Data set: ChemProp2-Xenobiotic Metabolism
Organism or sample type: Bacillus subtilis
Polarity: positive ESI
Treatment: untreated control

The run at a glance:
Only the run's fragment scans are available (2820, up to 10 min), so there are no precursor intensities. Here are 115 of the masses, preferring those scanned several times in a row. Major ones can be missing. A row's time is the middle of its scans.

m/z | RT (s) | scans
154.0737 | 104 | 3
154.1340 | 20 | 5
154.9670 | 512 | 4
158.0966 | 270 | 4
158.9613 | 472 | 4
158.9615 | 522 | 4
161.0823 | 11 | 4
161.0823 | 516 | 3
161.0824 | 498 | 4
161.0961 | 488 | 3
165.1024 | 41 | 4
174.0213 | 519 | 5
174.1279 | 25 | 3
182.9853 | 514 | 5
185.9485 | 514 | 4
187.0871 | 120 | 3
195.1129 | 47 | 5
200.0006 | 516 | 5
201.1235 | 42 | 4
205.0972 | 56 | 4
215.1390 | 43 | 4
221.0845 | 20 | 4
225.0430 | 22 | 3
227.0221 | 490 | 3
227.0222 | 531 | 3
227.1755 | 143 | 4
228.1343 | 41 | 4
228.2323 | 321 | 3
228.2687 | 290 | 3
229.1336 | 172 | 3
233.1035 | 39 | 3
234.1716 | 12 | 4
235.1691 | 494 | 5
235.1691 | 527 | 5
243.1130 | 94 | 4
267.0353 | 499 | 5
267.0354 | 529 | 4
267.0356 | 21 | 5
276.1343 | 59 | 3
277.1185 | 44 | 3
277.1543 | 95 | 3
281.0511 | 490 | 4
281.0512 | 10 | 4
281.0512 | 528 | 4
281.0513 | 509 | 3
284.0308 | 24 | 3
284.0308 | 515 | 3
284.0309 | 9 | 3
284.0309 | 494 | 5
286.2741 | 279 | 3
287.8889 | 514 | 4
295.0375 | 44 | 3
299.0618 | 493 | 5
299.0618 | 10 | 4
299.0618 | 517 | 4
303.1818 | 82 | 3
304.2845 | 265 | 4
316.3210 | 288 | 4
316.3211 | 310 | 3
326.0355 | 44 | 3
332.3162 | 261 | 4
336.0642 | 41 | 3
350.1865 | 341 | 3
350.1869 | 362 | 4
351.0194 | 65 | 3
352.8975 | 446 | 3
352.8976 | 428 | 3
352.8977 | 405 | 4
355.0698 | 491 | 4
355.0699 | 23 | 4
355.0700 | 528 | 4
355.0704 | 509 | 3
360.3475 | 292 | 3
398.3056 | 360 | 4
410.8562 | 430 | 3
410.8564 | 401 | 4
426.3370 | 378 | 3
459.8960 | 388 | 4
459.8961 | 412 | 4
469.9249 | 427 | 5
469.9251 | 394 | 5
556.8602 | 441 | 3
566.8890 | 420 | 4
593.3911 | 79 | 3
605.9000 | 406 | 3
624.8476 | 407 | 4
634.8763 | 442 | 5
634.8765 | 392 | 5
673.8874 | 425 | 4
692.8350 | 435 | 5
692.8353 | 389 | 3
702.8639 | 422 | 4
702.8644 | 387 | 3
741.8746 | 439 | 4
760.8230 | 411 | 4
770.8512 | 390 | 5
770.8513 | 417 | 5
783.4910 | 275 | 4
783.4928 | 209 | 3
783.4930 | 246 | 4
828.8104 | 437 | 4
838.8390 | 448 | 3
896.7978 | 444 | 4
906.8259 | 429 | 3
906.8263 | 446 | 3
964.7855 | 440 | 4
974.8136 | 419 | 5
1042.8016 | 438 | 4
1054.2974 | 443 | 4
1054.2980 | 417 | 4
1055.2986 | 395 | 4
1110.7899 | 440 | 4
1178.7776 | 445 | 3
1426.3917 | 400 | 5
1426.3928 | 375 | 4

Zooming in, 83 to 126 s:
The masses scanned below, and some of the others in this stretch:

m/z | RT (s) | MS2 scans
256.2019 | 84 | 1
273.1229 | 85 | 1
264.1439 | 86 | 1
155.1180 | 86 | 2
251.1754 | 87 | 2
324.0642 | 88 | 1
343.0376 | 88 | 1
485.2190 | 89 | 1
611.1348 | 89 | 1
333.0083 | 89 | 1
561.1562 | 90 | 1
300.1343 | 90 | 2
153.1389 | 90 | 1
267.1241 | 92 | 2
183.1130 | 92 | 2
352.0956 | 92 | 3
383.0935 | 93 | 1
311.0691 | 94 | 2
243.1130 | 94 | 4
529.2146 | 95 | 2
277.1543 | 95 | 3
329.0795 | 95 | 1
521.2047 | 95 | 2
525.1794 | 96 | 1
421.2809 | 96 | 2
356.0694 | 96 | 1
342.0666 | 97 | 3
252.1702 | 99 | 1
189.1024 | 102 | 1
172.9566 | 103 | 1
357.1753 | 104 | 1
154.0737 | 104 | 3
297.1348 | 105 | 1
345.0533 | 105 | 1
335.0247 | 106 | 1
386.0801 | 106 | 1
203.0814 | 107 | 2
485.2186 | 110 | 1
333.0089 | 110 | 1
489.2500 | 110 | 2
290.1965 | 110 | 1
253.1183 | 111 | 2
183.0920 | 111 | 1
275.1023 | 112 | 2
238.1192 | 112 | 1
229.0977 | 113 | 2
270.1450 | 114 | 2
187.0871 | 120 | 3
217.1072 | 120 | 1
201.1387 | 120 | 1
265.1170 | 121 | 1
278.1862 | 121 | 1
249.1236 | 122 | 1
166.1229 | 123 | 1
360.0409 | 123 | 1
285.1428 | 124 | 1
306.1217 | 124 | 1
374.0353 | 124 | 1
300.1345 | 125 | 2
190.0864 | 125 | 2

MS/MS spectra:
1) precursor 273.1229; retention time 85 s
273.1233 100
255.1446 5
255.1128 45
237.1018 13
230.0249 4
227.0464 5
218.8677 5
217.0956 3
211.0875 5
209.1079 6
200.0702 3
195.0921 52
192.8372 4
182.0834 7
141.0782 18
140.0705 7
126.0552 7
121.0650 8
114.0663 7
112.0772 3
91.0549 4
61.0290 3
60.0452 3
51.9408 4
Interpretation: Ion formula probably C15H17N2O3+. Estimated probability 0.61.
Peaks: 60.0452 C2H6NO+; 61.0290 C2H5O2+; 91.0549 C7H7+ (loss of C8H10N2O3); 121.0650 C8H9O+ (loss of C7H8N2O2); 126.0552 C6H8NO2+ (loss of C9H9NO); 140.0705 C7H10NO2+ (loss of C8H7NO); 182.0834 C12H10N2+•; 195.0921 C13H11N2+ (loss of C2H6O3); 200.0702 C12H10NO2+ (loss of C3H7NO); 209.1079 C14H13N2+ (loss of CH2O2 + H2O); 211.0875 C13H11N2O+ (loss of C2H6O2); 237.1018 C15H13N2O+ (loss of 2 H2O); 255.1128 C15H15N2O2+ (loss of H2O); 273.1233 C15H17N2O3+ (precursor)
Possible structures for C15H16N2O3 [M+H]+ (probability): 4-(9H-Pyrido[3,4-b]indol-1-yl)-1,2,4-butanetriol, OCC(O)CC(O)c1nccc2c1[nH]c1ccccc12, p=0.41; something else, p=0.59

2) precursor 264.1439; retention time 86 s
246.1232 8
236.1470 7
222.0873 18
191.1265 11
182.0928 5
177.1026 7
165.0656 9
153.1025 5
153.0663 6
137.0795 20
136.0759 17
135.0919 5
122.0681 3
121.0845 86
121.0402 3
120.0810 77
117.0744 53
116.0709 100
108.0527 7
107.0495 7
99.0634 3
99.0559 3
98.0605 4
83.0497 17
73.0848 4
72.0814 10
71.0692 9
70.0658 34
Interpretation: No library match. No confident formula. Fragments with one fitting formula: 153.0663 C7H9N2O2+, 135.0919 C8H11N2+, 116.0709 C5H10NO2+, 107.0495 C7H7O+, 83.0497 C5H7O+.

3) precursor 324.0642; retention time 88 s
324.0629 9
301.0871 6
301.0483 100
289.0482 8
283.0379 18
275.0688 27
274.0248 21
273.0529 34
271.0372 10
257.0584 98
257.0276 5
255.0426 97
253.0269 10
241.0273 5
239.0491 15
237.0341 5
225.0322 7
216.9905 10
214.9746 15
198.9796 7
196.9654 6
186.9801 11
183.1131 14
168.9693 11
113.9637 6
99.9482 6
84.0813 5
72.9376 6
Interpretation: Reads as iron adduct ion (FeC12H18N3O4+). Estimated probability 0.79.

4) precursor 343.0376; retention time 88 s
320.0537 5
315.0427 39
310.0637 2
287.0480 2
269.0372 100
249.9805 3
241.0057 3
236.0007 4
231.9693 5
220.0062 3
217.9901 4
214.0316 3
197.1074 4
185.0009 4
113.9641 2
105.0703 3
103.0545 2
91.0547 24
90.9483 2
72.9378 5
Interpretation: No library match. No confident formula. Losses from the precursor: CO to 315.0427, C2H2O3 to 269.0372. Fragments with one fitting formula: 91.0547 C7H7+. Commonly read as 91.0547 (benzyl or tropylium), though other structures fit.

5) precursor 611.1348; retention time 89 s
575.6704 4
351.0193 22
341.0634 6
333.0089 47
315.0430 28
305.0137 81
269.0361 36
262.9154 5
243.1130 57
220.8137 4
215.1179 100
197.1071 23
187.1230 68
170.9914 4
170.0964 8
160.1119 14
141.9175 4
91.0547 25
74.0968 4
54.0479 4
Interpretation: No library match. No confident formula. Fragments with one fitting formula: 170.0964 C12H12N+, 160.1119 C11H14N+, 91.0547 C7H7+. Commonly read as 91.0547 (benzyl or tropylium), though other structures fit.

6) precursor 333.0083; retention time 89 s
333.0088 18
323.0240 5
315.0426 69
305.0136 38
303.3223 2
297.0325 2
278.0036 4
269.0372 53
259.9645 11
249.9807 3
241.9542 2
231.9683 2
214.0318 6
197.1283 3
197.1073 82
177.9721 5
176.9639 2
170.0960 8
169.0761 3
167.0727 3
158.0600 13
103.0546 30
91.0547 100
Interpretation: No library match. No confident formula. Losses from the precursor: CO to 305.0136. Fragments with one fitting formula: 103.0546 C8H7+, 91.0547 C7H7+. Commonly read as 91.0547 (benzyl or tropylium), though other structures fit.

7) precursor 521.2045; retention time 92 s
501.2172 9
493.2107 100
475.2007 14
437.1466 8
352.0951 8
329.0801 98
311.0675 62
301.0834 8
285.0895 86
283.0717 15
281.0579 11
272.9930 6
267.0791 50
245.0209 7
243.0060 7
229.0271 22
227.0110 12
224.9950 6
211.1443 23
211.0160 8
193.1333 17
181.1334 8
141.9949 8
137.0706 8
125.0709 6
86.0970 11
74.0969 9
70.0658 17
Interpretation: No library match. No confident formula. Losses from the precursor: CO to 493.2107, CH2O2 to 475.2007. Fragments with one fitting formula: 125.0709 C6H9N2O+, 86.0970 C5H12N+, 74.0969 C4H12N+.

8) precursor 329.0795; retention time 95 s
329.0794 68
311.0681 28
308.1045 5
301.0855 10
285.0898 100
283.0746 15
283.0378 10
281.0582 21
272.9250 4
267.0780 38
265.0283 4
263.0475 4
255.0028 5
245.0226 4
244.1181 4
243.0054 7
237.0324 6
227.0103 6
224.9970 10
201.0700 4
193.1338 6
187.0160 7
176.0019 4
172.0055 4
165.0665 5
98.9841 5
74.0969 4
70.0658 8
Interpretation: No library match. Ranked ion formulas (unconfirmed): C14H18O7P+, score 0.23. Losses from the precursor: CO to 301.0855, CO2 to 285.0898, CH2O2 to 283.0746.

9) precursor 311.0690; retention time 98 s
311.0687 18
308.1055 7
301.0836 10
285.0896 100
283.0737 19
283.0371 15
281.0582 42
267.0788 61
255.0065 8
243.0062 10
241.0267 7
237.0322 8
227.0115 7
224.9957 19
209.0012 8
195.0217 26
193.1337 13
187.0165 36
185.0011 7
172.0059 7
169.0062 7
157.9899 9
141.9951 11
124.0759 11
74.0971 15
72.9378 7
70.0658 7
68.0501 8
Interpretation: Reads as iron adduct ion (FeC12H19N2O4+). Estimated probability 0.77.

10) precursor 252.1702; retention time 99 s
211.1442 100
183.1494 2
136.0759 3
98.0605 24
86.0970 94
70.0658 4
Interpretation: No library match. Ranked ion formulas (unconfirmed): C13H22N3O2+, score 0.27. Fragments with one fitting formula: 98.0605 C5H8NO+, 86.0970 C5H12N+. Commonly read as 86.0970 (leucine or isoleucine immonium), though other structures fit.

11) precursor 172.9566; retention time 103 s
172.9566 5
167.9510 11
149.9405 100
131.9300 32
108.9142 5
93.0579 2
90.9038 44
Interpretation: Reads as inorganic or metal-containing ion. Estimated probability 0.80.

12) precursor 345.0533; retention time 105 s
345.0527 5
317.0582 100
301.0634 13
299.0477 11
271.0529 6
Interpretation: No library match. Ranked ion formulas (unconfirmed): C18H14ClO5+, score 0.09. Losses from the precursor: CO to 317.0582, CO2 to 301.0634, CH2O2 to 299.0477.

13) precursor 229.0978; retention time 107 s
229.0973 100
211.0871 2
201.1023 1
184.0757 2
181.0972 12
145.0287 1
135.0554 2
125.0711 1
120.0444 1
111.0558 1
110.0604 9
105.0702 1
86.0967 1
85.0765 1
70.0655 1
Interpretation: Ion formula probably C13H13N2O2+. Estimated probability 0.81.
Peaks: 70.0655 C4H8N+ (loss of C9H5NO2); 105.0702 C8H9+ (loss of C5H4N2O2); 110.0604 C6H8NO+ (loss of C7H5NO); 111.0558 C5H7N2O+ (loss of C8H6O); 120.0444 C7H6NO+ (loss of C6H7NO); 125.0711 C6H9N2O+ (loss of C7H4O); 135.0554 C7H7N2O+ (loss of C6H6O); 145.0287 C9H5O2+ (loss of C4H8N2); 184.0757 C12H10NO+ (loss of CH3NO); 201.1023 C12H13N2O+ (loss of CO); 211.0871 C13H11N2O+ (loss of H2O); 229.0973 C13H13N2O2+ (precursor)

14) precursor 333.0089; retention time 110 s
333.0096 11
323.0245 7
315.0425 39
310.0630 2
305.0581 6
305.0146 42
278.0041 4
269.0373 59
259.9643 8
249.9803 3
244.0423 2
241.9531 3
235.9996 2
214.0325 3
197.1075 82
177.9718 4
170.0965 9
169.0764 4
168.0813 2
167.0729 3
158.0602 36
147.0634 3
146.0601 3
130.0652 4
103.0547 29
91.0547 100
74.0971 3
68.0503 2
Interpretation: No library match. No confident formula. Losses from the precursor: CO to 305.0146. Fragments with one fitting formula: 103.0547 C8H7+, 91.0547 C7H7+. Commonly read as 91.0547 (benzyl or tropylium), though other structures fit.

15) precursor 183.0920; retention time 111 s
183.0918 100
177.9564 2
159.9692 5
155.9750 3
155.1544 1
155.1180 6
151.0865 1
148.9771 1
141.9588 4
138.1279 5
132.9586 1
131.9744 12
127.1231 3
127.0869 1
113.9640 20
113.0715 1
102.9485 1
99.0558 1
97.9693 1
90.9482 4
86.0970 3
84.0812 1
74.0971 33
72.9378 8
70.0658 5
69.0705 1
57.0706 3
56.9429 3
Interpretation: Ion formula probably C12H11N2+. This ion alone may not settle the call.

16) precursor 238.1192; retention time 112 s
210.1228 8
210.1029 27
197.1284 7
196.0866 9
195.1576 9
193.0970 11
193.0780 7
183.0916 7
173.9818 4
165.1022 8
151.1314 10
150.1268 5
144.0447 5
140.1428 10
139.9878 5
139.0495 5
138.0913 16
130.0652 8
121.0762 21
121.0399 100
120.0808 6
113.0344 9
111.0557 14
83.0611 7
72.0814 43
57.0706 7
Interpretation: C11H16N3O3+; most likely C11H15N3O3 as [M+H]+. No structure assigned. Estimated probability 0.71.
Peaks: 57.0706 C4H9+ (loss of C7H7N3O3); 72.0814 C4H10N+ (loss of C7H6N2O3); 83.0611 C4H7N2+ (loss of C7H9NO3); 111.0557 C5H7N2O+ (loss of C6H9NO2); 113.0344 C4H5N2O2+ (loss of C7H11NO); 120.0808 C8H10N+ (loss of C3H6N2O3); 121.0399 C6H5N2O+ (loss of C5H11NO2); 121.0762 C7H9N2+ (loss of C4H7NO3); 130.0652 C9H8N+ (loss of C2H8N2O3); 138.0913 C8H12NO+ (loss of C3H4N2O2); 139.0495 C6H7N2O2+ (loss of C5H9NO); 144.0447 C9H6NO+; 165.1022 C9H13N2O+ (loss of C2H3NO2); 193.0970 C10H13N2O2+ (loss of CH3NO)

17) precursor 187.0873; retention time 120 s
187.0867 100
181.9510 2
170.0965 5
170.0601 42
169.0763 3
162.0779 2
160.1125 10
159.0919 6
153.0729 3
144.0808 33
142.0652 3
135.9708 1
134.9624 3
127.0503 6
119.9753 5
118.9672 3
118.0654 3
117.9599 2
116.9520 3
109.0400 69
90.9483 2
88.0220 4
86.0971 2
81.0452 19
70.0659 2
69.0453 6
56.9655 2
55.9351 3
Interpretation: C11H11N2O+; most likely C11H10N2O as [M+H]+. No structure assigned. Estimated probability 0.84.
Peaks: 69.0453 C3H5N2+ (loss of C8H6O); 81.0452 C4H5N2+ (loss of C7H6O); 109.0400 C5H5N2O+ (loss of C6H6); 144.0808 C10H10N+ (loss of HNCO); 159.0919 C10H11N2+ (loss of CO); 169.0763 C11H9N2+ (loss of H2O); 170.0601 C11H8NO+ (loss of NH3); 187.0867 C11H11N2O+ (precursor)

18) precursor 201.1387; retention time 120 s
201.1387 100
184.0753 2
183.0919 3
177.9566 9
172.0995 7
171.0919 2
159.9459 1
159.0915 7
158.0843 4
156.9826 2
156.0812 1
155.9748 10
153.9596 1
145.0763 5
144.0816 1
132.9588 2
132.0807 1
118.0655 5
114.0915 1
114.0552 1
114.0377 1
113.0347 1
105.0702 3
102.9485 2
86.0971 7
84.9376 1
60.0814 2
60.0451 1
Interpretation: The ion is C13H17N2+. Estimated probability 0.93.
Peaks: 60.0814 C3H10N+ (loss of C10H7N); 86.0971 C5H12N+ (loss of C8H5N); 105.0702 C8H9+ (loss of C5H8N2); 118.0655 C8H8N+ (loss of C5H9N); 132.0807 C9H10N+ (loss of C4H7N); 144.0816 C10H10N+ (loss of C3H7N); 145.0763 C9H9N2+ (loss of C4H8); 156.0812 C11H10N+ (loss of C2H7N); 158.0843 C10H10N2+•; 159.0915 C10H11N2+ (loss of C3H6); 171.0919 C11H11N2+ (loss of C2H6); 172.0995 C11H12N2+•; 201.1387 C13H17N2+ (precursor)

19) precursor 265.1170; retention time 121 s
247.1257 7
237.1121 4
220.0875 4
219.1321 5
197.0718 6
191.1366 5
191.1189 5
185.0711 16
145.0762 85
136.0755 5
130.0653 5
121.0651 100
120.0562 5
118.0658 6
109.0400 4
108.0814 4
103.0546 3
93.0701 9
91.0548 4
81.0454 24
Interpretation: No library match. No confident formula. Fragments with one fitting formula: 145.0762 C9H9N2+, 121.0651 C8H9O+, 120.0562 C6H6N3+, 118.0658 C8H8N+, 93.0701 C7H9+.

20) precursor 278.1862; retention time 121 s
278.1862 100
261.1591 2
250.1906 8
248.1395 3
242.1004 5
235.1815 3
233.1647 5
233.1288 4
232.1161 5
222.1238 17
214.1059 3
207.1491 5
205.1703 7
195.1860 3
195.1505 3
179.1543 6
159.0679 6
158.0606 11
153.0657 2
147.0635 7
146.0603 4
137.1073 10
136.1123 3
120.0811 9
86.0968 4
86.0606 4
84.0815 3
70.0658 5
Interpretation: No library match. Ranked ion formulas (unconfirmed): C15H24N3O2+, score 0.69. If right, neutral C15H23N3O2, [M+H]+. Assuming C15H24N3O2+: fragment formulas: 248.1395 C13H18N3O2+, 235.1815 C14H23N2O+, 233.1647 C14H21N2O+, 233.1288 C13H17N2O2+, 222.1238 C11H16N3O2+, 207.1491 C12H19N2O+, 205.1703 C13H21N2+, 195.1860 C12H23N2+, 195.1505 C11H19N2O+, 179.1543 C11H19N2+, 153.0657 C7H9N2O2+, 146.0603 C9H8NO+, 137.1073 C8H13N2+, 136.1123 C9H14N+, 120.0811 C8H10N+, 86.0968 C5H12N+, 86.0606 C4H8NO+, 84.0815 C5H10N+, 70.0658 C4H8N+. Losses from the precursor: CO to 250.1906, CH3NO to 233.1647, C2H7N to 233.1288, C4H8 to 222.1238.

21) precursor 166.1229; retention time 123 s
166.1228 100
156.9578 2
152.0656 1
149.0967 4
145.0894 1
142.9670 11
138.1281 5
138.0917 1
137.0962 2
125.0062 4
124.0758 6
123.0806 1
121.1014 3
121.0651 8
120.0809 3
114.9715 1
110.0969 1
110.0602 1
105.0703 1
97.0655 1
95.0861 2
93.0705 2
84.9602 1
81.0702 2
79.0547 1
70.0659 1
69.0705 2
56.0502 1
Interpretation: The ion is C10H16NO+. Estimated probability 0.99.
Peaks: 56.0502 C3H6N+ (loss of C7H10O); 69.0705 C5H9+ (loss of C5H7NO); 70.0659 C4H8N+ (loss of C6H8O); 79.0547 C6H7+ (loss of C4H9NO); 81.0702 C6H9+ (loss of C4H7NO); 93.0705 C7H9+ (loss of C3H7NO); 95.0861 C7H11+ (loss of C3H5NO); 97.0655 C6H9O+ (loss of C4H7N); 105.0703 C8H9+ (loss of C2H7NO); 110.0602 C6H8NO+ (loss of C4H8); 110.0969 C7H12N+ (loss of C3H4O); 120.0809 C8H10N+ (loss of C2H6O); 121.0651 C8H9O+ (loss of C2H7N); 121.1014 C9H13+ (loss of CH3NO); 123.0806 C8H11O+ (loss of C2H5N); 124.0758 C7H10NO+ (loss of C3H6); 137.0962 C9H13O+ (loss of CH3N); 138.0917 C8H12NO+ (loss of C2H4); 138.1281 C9H16N+ (loss of CO); 149.0967 C10H13O+ (loss of NH3); 166.1228 C10H16NO+ (precursor)

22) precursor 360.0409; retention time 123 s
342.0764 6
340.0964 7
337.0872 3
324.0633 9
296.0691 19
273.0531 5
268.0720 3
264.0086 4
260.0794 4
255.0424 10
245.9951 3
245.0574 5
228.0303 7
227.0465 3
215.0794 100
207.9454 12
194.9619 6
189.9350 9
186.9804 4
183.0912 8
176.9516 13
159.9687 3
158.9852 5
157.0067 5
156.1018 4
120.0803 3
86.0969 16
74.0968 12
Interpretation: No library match. No confident formula. Fragments with one fitting formula: 86.0969 C5H12N+, 74.0968 C4H12N+. Commonly read as 86.0969 (leucine or isoleucine immonium), though other structures fit.

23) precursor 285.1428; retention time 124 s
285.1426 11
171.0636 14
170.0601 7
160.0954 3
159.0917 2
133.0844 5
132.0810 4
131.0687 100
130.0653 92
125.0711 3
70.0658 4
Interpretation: [M+H]+ of C16H17N3O2: cyclo(L-Trp-L-Pro), O=C1NC(Cc2c[nH]c3ccccc23)C(=O)N2CCCC12, or an isomer much like it. Estimated probability 0.91. Class: Carboxylic acids and derivatives. The selected precursor is its M+1 isotope peak.

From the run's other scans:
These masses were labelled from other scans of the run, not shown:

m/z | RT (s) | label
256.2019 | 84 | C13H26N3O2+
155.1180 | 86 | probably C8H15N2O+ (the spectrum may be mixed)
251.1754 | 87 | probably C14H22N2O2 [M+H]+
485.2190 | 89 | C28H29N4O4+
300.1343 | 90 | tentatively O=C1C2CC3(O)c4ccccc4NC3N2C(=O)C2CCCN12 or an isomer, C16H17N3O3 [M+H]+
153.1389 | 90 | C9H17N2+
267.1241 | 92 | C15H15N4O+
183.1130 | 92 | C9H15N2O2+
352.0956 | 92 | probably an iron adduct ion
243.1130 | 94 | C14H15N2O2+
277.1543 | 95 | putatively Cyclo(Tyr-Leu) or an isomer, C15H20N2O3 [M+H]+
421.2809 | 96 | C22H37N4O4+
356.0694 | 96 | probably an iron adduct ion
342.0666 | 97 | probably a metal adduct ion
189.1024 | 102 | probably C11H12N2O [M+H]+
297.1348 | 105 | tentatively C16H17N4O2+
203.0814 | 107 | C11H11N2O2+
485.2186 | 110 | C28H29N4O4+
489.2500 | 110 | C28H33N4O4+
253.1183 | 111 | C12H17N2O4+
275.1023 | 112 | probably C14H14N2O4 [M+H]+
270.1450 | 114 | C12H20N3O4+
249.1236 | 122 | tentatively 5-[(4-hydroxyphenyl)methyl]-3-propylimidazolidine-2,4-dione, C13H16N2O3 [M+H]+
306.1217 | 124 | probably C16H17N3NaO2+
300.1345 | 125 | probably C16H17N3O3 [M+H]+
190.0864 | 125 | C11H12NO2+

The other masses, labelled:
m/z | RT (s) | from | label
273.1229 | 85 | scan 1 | tentatively C15H17N2O3+
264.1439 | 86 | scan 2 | not assigned
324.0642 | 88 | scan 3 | probably an iron adduct ion
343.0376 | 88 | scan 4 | not assigned
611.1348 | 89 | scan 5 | not assigned
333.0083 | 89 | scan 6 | not assigned
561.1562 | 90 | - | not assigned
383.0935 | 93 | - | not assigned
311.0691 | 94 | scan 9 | probably an iron adduct ion
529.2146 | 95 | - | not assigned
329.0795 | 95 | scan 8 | not assigned
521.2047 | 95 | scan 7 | not assigned
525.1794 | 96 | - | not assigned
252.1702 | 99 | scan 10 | not assigned
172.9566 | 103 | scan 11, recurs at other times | probably an inorganic or metal-containing ion (perhaps background, or a peak's tail)
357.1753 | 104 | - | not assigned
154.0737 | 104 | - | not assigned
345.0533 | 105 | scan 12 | not assigned
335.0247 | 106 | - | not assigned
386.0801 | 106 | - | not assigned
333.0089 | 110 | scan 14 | not assigned
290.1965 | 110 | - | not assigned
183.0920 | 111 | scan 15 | tentatively C12H11N2+
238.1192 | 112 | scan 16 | probably C11H15N3O3 [M+H]+
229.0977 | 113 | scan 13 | tentatively C13H13N2O2+
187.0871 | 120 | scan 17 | probably C11H10N2O [M+H]+
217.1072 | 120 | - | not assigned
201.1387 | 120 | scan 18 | C13H17N2+
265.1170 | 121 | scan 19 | not assigned
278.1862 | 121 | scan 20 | not assigned
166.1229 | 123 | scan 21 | C10H16NO+
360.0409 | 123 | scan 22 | not assigned
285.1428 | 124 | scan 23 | perhaps an isotope peak of C16H18N3O2+
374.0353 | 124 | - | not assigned